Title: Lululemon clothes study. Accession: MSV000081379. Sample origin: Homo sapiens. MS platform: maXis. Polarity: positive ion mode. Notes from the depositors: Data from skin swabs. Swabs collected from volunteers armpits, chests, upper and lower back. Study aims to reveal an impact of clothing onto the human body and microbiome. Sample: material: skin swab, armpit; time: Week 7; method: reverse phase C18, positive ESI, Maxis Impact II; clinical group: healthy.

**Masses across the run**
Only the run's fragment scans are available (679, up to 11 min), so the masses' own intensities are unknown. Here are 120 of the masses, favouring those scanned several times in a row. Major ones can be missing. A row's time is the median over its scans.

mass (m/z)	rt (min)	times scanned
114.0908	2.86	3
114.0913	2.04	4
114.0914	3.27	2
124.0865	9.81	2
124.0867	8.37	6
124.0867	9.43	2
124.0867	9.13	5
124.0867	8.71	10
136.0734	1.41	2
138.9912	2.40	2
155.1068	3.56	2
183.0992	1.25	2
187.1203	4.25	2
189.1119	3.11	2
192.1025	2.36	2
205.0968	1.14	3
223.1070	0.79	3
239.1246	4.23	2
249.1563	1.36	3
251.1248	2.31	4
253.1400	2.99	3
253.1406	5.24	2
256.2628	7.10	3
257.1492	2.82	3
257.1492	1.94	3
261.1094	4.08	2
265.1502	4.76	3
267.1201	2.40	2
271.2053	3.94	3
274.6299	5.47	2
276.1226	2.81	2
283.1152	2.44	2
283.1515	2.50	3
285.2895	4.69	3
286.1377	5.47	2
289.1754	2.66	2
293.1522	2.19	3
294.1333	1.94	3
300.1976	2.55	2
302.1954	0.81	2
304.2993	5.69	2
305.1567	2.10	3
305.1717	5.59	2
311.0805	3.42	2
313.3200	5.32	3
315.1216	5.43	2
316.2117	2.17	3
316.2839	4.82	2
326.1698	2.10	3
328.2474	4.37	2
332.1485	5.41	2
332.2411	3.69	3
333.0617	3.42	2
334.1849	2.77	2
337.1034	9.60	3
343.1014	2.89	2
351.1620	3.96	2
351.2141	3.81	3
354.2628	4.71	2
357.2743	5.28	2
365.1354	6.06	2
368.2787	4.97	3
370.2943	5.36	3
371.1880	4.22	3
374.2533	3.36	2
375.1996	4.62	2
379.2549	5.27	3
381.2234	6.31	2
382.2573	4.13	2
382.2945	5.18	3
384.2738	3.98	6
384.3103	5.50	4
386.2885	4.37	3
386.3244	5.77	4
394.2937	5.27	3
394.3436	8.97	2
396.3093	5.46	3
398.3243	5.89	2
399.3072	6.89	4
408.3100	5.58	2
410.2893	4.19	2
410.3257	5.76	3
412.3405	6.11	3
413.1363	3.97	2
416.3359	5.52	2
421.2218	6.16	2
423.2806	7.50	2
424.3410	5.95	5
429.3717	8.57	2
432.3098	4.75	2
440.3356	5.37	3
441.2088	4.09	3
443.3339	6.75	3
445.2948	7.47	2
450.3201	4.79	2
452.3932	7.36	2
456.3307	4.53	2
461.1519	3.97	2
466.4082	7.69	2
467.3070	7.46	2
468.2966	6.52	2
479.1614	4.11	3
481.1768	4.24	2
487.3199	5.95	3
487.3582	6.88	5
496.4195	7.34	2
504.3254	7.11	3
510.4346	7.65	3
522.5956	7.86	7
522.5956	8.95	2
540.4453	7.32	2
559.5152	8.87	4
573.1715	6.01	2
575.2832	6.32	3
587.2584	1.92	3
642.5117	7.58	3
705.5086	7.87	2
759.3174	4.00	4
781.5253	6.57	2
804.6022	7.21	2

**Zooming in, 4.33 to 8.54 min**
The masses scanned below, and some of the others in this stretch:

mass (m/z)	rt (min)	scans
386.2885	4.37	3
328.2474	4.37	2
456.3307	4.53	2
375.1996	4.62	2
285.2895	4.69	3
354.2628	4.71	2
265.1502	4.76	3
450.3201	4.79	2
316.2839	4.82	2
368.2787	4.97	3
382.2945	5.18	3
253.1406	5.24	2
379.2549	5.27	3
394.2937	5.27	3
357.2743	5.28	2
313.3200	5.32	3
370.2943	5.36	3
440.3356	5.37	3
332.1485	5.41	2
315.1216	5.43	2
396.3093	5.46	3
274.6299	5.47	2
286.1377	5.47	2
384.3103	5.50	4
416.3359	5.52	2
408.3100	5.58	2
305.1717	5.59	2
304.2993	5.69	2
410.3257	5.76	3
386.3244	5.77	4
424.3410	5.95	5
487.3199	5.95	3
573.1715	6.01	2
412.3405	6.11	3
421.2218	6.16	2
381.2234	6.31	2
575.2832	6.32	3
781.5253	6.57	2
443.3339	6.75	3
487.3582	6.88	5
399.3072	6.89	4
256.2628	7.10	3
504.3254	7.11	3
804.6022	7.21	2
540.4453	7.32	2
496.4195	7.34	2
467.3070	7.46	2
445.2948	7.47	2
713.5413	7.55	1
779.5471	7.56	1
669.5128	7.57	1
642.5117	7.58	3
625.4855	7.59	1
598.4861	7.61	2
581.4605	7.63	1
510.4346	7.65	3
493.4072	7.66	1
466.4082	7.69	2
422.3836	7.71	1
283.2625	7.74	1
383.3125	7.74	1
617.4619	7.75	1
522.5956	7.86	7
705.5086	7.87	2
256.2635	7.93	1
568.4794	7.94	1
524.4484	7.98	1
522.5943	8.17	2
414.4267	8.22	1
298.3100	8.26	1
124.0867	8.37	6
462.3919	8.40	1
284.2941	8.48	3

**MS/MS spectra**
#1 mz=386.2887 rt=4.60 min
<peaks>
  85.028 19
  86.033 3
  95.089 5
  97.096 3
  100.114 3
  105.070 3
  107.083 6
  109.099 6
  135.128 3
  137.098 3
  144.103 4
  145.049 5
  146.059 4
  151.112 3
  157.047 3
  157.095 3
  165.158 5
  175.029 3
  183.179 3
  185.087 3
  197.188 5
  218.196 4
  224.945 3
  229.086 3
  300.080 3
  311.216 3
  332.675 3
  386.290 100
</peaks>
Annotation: Level 3: CAR 14:1;O | C21H39NO5 | [M+H]+.
Peak formulas, by exact mass:
  85.028 = C4H5O2+
  100.114 = C6H14N+
  105.070 = C8H9+
  109.099 = C8H13+
  137.098 = C9H13O+
  144.103 = C7H14NO2+
  145.049 = C6H9O4+
  146.059 = C9H8NO+
  151.112 = C10H15O+
  197.188 = C13H25O+
  386.290 = C21H40NO5+ precursor

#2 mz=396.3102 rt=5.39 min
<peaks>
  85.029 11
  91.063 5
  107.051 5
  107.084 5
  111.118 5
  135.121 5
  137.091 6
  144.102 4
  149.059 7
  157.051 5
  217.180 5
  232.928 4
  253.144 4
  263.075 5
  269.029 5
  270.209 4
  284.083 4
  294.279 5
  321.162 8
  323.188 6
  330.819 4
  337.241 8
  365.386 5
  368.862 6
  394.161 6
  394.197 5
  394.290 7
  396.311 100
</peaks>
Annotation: acylcarnitine; CAR 16:2; C23H41NO4; [M+H]+.
Peak formulas, by exact mass:
  85.029 = C4H5O2+
  107.051 = C7H7O+
  107.084 = C8H11+
  111.118 = C8H15+
  144.102 = C7H14NO2+
  149.059 = C9H9O2+
  217.180 = C12H25O3+
  253.144 = C14H21O4+
  270.209 = C15H28NO3+
  294.279 = C19H36NO+
  337.241 = C20H33O4+
  396.311 = C23H42NO4+ precursor

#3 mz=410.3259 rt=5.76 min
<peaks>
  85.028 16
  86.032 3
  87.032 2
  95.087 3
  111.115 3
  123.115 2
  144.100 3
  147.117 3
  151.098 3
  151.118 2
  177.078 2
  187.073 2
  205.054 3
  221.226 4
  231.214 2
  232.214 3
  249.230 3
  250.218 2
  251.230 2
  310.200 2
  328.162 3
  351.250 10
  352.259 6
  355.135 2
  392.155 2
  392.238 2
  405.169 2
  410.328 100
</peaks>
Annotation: Lipid: CAR 17:2 (C24H43NO4, [M+H]+). The chain is known only by its carbons and double bonds.
Peak formulas, by exact mass:
  85.028 = C4H5O2+
  95.087 = C7H11+
  123.115 = C9H15+
  144.100 = C7H14NO2+
  147.117 = C11H15+
  151.098 = C6H15O4+
  221.226 = C16H29+
  250.218 = C16H28NO+
  310.200 = C17H28NO4+
  351.250 = C21H35O4+
  410.328 = C24H44NO4+ precursor

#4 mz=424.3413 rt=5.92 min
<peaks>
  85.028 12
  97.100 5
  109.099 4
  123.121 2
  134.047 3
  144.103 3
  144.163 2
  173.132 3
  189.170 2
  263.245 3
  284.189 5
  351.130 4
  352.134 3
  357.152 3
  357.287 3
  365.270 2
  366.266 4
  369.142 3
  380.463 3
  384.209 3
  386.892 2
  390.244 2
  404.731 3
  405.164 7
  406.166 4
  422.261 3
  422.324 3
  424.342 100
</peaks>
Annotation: Lipid: CAR 18:2 (C25H45NO4, [M+H]+).
Peak formulas, by exact mass:
  85.028 = C4H5O2+
  97.100 = C7H13+
  109.099 = C8H13+
  134.047 = C4H8NO4+
  144.103 = C7H14NO2+
  173.132 = C13H17+
  365.270 = C22H37O4+
  366.266 = C21H36NO4+
  424.342 = C25H46NO4+ precursor

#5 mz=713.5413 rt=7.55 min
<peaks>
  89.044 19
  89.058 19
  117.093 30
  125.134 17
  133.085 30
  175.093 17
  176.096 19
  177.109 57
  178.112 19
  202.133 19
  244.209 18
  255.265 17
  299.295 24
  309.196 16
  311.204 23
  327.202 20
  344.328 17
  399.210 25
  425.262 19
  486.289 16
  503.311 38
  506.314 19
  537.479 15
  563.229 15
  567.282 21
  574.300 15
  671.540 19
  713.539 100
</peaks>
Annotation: Ion formula probably C37H77O12+. This scan alone may not settle the call.

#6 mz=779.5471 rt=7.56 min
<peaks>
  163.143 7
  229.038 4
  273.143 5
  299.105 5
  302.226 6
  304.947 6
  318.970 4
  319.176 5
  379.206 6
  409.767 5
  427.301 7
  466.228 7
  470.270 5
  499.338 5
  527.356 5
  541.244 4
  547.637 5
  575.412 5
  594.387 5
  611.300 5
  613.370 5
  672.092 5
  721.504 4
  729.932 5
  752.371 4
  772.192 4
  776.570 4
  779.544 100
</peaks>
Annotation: Ion formula probably C39H80NaO13+. Another ion of the same compound would help confirm this.

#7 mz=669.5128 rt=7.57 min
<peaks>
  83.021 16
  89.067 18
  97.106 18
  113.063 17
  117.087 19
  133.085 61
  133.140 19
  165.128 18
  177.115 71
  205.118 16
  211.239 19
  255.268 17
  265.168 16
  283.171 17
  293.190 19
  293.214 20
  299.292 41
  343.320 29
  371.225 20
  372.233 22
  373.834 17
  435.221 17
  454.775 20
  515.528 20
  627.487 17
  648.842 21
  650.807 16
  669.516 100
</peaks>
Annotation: Ion formula probably C35H73O11+. Some main peaks are unassigned, so the spectrum may be mixed.

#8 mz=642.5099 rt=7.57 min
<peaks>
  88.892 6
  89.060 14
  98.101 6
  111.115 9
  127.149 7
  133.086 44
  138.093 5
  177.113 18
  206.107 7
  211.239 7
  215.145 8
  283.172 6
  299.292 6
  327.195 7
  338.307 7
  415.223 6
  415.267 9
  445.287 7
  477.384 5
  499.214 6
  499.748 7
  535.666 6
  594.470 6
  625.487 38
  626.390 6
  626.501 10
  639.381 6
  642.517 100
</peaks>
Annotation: Ion C33H72NO10+, likely [M+NH4]+ of C33H68O10; structure open. This scan alone may not settle the call.
Candidates for C33H68O10 [M+NH4]+, with the chance of each:
  CCCCCCCCCCCCCCCOCCOCCOCCOCCOCCOCCOCCOCCOCCO (0.38)
  CCCCCCCCOCCOCCOCCOCCOCCOCCOCCOCCOCCOCCCCCCC (0.03)
  not listed (0.59)
Peak formulas, by exact mass:
  89.060 = C4H9O2+
  127.149 = C9H19+
  133.086 = C6H13O3+
  177.113 = C8H17O4+
  215.145 = C15H19O+
  299.292 = C19H39O2+
  338.307 = C21H40NO2+
  625.487 = C33H69O10+
  642.517 = C33H72NO10+ precursor

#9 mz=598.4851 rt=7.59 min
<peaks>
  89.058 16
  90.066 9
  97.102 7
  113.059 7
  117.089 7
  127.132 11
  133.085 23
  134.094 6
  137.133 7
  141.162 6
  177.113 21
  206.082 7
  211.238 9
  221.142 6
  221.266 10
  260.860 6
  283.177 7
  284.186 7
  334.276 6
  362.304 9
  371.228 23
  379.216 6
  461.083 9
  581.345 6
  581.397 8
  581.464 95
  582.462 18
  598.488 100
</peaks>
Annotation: Ion C31H68NO9+, likely [M+NH4]+ of C31H64O9; structure open. This scan alone may not settle the call.
Candidates for C31H64O9 [M+NH4]+, with the chance of each:
  CCCCCCCCCCCCCCCOCCOCCOCCOCCOCCOCCOCCOCCO (0.37)
  not listed (0.63)
Peak formulas, by exact mass:
  97.102 = C7H13+
  113.059 = C6H9O2+
  137.133 = C10H17+
  283.177 = C12H27O7+
  284.186 = C15H26NO4+
  371.228 = C16H35O9+
  581.464 = C31H65O9+
  582.462 = C30H64NO9+
  598.488 = C31H68NO9+ precursor

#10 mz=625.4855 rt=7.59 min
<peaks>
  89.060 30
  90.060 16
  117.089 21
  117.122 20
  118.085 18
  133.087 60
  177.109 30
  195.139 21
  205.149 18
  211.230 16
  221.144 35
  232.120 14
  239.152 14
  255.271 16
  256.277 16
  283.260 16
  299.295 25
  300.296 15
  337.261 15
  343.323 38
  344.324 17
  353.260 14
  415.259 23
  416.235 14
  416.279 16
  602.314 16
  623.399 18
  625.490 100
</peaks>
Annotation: Comes out with scan 8, and together they fit one molecule, C33H68O10, as [M+NH4]+ there and [M+H]+ here. The ion is then C33H69O10+.

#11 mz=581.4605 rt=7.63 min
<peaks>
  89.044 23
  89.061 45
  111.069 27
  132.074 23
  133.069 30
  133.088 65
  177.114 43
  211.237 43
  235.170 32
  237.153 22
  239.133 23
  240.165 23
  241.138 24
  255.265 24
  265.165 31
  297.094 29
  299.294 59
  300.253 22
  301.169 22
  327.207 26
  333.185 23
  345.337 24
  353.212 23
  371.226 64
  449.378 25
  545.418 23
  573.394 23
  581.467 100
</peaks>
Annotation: Comes out with scan 9, and the two masses fit one molecule, C31H64O9, as [M+NH4]+ there and [M+H]+ here. That would make the ion C31H65O9+.

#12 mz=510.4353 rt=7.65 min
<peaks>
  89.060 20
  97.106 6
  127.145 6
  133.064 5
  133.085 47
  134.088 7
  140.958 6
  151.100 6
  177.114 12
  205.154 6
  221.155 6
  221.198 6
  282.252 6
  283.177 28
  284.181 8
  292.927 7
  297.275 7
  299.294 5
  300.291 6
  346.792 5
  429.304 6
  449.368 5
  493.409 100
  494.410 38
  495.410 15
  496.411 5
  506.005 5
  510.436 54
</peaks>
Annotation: Ion formula C27H60NO7+; adduct and structure open. Class: Organooxygen compounds.
Peak formulas, by exact mass:
  133.064 = C9H9O+
  221.155 = C14H21O2+
  283.177 = C12H27O7+
  493.409 = C27H57O7+
  510.436 = C27H60NO7+ precursor

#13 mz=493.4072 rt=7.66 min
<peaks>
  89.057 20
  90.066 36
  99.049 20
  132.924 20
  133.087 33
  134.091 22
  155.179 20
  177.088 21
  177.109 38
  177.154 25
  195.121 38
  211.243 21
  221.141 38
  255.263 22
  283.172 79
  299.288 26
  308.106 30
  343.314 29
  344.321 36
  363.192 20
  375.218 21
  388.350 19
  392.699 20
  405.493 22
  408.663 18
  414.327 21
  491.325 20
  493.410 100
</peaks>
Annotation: Ion formula C27H57O7+; adduct and structure open. This scan alone may not settle the call. Some main peaks are unassigned, so the spectrum may be mixed.

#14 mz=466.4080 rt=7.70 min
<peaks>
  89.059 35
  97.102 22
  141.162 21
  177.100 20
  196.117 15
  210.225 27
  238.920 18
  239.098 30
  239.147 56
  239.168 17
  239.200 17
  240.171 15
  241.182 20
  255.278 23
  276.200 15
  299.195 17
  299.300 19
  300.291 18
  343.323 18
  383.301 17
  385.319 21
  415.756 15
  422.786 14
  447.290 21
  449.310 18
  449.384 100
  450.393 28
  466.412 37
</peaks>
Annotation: Ion formula probably C25H56NO6+. This scan alone may not settle the call.

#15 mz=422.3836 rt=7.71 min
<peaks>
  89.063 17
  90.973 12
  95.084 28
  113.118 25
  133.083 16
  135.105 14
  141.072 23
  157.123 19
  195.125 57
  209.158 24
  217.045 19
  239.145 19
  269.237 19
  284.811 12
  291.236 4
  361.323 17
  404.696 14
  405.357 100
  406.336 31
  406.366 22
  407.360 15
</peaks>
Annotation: Ion formula probably C23H52NO5+. This scan alone may not settle the call. Some main peaks are unassigned, so the spectrum may be mixed.

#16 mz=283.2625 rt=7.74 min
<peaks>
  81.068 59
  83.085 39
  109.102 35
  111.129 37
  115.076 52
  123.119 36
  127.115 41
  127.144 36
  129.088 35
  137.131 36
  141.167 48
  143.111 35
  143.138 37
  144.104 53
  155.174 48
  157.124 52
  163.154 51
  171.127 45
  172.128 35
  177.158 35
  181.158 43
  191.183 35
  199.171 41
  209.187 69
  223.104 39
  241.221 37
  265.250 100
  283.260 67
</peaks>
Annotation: Ion formula probably C18H35O2+. Some main peaks are unassigned, so the spectrum may be mixed.

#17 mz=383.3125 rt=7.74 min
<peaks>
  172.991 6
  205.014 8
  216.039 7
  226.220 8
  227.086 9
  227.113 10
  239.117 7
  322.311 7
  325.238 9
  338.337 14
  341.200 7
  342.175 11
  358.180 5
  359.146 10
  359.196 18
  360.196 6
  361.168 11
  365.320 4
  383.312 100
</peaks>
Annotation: Ion formula C21H44NaO4+; adduct and structure open. Another ion of the same compound would help confirm this.

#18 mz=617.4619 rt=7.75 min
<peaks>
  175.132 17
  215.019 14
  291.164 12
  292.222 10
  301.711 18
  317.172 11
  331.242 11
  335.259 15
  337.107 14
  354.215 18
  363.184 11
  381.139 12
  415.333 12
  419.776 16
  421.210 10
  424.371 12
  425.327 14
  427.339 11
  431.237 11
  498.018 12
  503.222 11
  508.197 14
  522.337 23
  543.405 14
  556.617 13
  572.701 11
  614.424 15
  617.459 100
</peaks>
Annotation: Ion formula probably C32H66NaO9+. Another ion of the same compound would help confirm this.

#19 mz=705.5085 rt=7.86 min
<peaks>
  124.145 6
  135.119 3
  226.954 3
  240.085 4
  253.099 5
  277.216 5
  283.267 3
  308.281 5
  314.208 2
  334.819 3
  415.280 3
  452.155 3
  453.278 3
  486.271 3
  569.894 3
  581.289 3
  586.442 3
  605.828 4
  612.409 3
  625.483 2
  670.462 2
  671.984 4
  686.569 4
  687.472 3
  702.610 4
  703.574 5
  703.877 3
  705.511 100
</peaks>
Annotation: Ion formula probably C36H74NaO11+. Another ion of the same compound would help confirm this.

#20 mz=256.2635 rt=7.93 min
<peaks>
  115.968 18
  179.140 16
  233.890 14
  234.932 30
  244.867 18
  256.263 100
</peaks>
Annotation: Ion formula probably C16H34NO+.

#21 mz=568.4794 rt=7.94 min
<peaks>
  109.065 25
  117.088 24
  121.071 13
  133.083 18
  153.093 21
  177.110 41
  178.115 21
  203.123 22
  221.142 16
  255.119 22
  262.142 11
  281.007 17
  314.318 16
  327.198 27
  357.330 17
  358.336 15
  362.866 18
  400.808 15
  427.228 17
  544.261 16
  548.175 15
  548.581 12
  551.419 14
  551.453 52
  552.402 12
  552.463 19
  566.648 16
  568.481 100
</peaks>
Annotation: Ion formula probably C30H66NO8+.

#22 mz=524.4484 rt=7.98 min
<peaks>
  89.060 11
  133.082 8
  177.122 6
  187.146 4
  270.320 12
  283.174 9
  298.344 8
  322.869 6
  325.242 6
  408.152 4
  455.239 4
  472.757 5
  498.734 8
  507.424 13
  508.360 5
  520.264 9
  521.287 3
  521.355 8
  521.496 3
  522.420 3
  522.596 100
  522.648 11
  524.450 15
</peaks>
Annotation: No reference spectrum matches. No formula scored well. Neutral losses: NH3 to 507.424. By mass alone: 89.060 C4H9O2+.

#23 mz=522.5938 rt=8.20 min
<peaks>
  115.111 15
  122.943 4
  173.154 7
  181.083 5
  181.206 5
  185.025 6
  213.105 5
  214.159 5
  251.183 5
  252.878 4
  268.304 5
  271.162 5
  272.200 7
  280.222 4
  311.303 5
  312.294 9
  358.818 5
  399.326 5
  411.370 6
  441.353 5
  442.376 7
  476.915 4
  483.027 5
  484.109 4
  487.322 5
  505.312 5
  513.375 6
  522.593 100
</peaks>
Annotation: Ion formula probably C36H76N+. This scan alone may not settle the call.

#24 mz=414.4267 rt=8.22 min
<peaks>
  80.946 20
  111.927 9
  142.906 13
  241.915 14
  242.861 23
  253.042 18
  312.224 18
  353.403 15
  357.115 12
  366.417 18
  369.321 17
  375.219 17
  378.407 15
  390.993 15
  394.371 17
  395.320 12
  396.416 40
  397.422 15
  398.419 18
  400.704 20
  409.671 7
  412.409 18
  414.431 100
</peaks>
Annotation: Ion formula probably C26H56NO2+. This scan alone may not settle the call. Some main peaks are unassigned, so the spectrum may be mixed.

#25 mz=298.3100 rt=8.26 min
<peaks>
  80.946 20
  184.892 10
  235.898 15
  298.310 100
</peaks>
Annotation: Ion formula probably C19H40NO+.

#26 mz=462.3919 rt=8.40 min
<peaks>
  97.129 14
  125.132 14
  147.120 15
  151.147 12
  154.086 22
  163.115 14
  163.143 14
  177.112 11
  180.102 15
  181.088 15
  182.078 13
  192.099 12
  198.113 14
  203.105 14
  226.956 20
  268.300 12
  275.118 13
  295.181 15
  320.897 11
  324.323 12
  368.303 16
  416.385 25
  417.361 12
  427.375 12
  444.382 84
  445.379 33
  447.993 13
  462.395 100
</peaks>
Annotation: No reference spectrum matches. No formula scored well. Neutral losses: H2O to 444.382, CH2O2 to 416.385. By mass alone: 163.143 C7H19N2O2+, 125.132 C9H17+.

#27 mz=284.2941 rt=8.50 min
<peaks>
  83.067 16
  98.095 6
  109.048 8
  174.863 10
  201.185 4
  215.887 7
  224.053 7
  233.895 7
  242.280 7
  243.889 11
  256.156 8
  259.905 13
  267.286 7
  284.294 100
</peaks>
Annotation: Ion formula probably C18H38NO+.

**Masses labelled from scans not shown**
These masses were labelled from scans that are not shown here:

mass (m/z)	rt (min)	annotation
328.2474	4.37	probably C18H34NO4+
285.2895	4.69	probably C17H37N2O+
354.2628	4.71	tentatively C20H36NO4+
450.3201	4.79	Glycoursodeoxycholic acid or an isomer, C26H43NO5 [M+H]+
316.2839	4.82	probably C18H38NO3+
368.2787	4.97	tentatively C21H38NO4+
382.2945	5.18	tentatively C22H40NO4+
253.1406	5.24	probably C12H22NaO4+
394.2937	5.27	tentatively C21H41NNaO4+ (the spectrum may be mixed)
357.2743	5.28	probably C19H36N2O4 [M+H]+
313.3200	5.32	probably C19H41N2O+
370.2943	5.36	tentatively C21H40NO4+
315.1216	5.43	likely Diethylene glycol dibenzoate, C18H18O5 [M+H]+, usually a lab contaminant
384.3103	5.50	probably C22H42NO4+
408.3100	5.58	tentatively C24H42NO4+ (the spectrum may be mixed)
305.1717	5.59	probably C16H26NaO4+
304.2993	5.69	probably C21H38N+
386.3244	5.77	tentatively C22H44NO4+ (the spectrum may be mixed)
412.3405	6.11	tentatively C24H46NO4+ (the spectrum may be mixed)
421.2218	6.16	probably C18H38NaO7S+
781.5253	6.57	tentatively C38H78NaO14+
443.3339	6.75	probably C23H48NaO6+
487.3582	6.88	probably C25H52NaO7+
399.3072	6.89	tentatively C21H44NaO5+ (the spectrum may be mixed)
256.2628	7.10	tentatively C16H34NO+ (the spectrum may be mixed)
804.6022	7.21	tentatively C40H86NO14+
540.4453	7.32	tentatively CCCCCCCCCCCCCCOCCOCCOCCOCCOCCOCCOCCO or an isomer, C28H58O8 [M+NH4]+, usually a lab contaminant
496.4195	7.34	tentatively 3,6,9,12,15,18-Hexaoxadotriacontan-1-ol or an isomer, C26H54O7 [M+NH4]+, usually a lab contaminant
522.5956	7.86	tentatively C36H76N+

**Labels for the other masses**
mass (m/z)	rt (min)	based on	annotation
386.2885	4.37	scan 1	CAR 14:1;O, C21H39NO5 [M+H]+
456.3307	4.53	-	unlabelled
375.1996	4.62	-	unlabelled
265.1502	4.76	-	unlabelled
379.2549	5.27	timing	probably [M+Na]+ of the molecule that gives 357.2743 (C19H36N2O4)
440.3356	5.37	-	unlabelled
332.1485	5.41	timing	probably [M+NH4]+ of the molecule that gives 315.1216 (likely Diethylene glycol dibenzoate), usually a lab contaminant
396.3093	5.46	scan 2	CAR 16:2, C23H41NO4 [M+H]+
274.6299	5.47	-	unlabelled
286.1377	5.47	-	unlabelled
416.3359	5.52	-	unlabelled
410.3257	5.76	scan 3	CAR 17:2, C24H43NO4 [M+H]+
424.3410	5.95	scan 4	CAR 18:2, C25H45NO4 [M+H]+
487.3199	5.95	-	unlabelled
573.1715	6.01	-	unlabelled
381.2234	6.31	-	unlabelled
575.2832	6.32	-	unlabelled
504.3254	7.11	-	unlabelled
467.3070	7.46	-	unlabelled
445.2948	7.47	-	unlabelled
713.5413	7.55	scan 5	tentatively C37H77O12+
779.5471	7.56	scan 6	tentatively C39H80NaO13+
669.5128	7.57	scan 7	tentatively C35H73O11+ (the spectrum may be mixed)
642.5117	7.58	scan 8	probably C33H68O10 [M+NH4]+, in a PEG-type series, so probably a contaminant
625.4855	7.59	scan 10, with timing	probably [M+H]+ of the molecule that gives 642.5117 (C33H68O10), in a PEG-type series, so probably a contaminant
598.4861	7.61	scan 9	probably C31H64O9 [M+NH4]+, in a PEG-type series, so probably a contaminant
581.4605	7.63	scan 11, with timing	probably [M+H]+ of the molecule that gives 598.4861 (C31H64O9), in a PEG-type series, so probably a contaminant
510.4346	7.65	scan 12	C27H60NO7+, in a PEG-type series, so probably a contaminant
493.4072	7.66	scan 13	probably C27H57O7+ (the spectrum may be mixed)
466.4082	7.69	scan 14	tentatively C25H56NO6+, in a PEG-type series, so probably a contaminant
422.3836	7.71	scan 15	tentatively C23H52NO5+ (the spectrum may be mixed), in a PEG-type series, so probably a contaminant
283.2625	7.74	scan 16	tentatively C18H35O2+ (the spectrum may be mixed)
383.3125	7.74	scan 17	probably C21H44NaO4+
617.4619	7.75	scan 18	tentatively C32H66NaO9+
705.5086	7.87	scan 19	tentatively C36H74NaO11+
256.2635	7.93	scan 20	tentatively C16H34NO+
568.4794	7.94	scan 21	tentatively C30H66NO8+
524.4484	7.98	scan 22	unlabelled
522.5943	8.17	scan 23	tentatively C36H76N+
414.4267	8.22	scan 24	tentatively C26H56NO2+ (the spectrum may be mixed)
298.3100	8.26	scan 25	tentatively C19H40NO+
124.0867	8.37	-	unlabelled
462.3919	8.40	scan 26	unlabelled
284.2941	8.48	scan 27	tentatively C18H38NO+

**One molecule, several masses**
- At 5.28 min, 2 masses probably come from one molecule, C19H36N2O4: 357.2743 [M+H]+ and 379.2549 [M+Na]+.
- At 5.43 min, 2 masses probably come from one molecule, likely Diethylene glycol dibenzoate (C18H18O5), usually a lab contaminant: 315.1216 [M+H]+ and 332.1485 [M+NH4]+.
- At 7.58 min, 2 masses probably come from one molecule, C33H68O10, in a PEG-type series, so probably a contaminant: 642.5117 [M+NH4]+ and 625.4855 [M+H]+.
- At 7.61 min, 2 masses probably come from one molecule, C31H64O9, in a PEG-type series, so probably a contaminant: 598.4861 [M+NH4]+ and 581.4605 [M+H]+.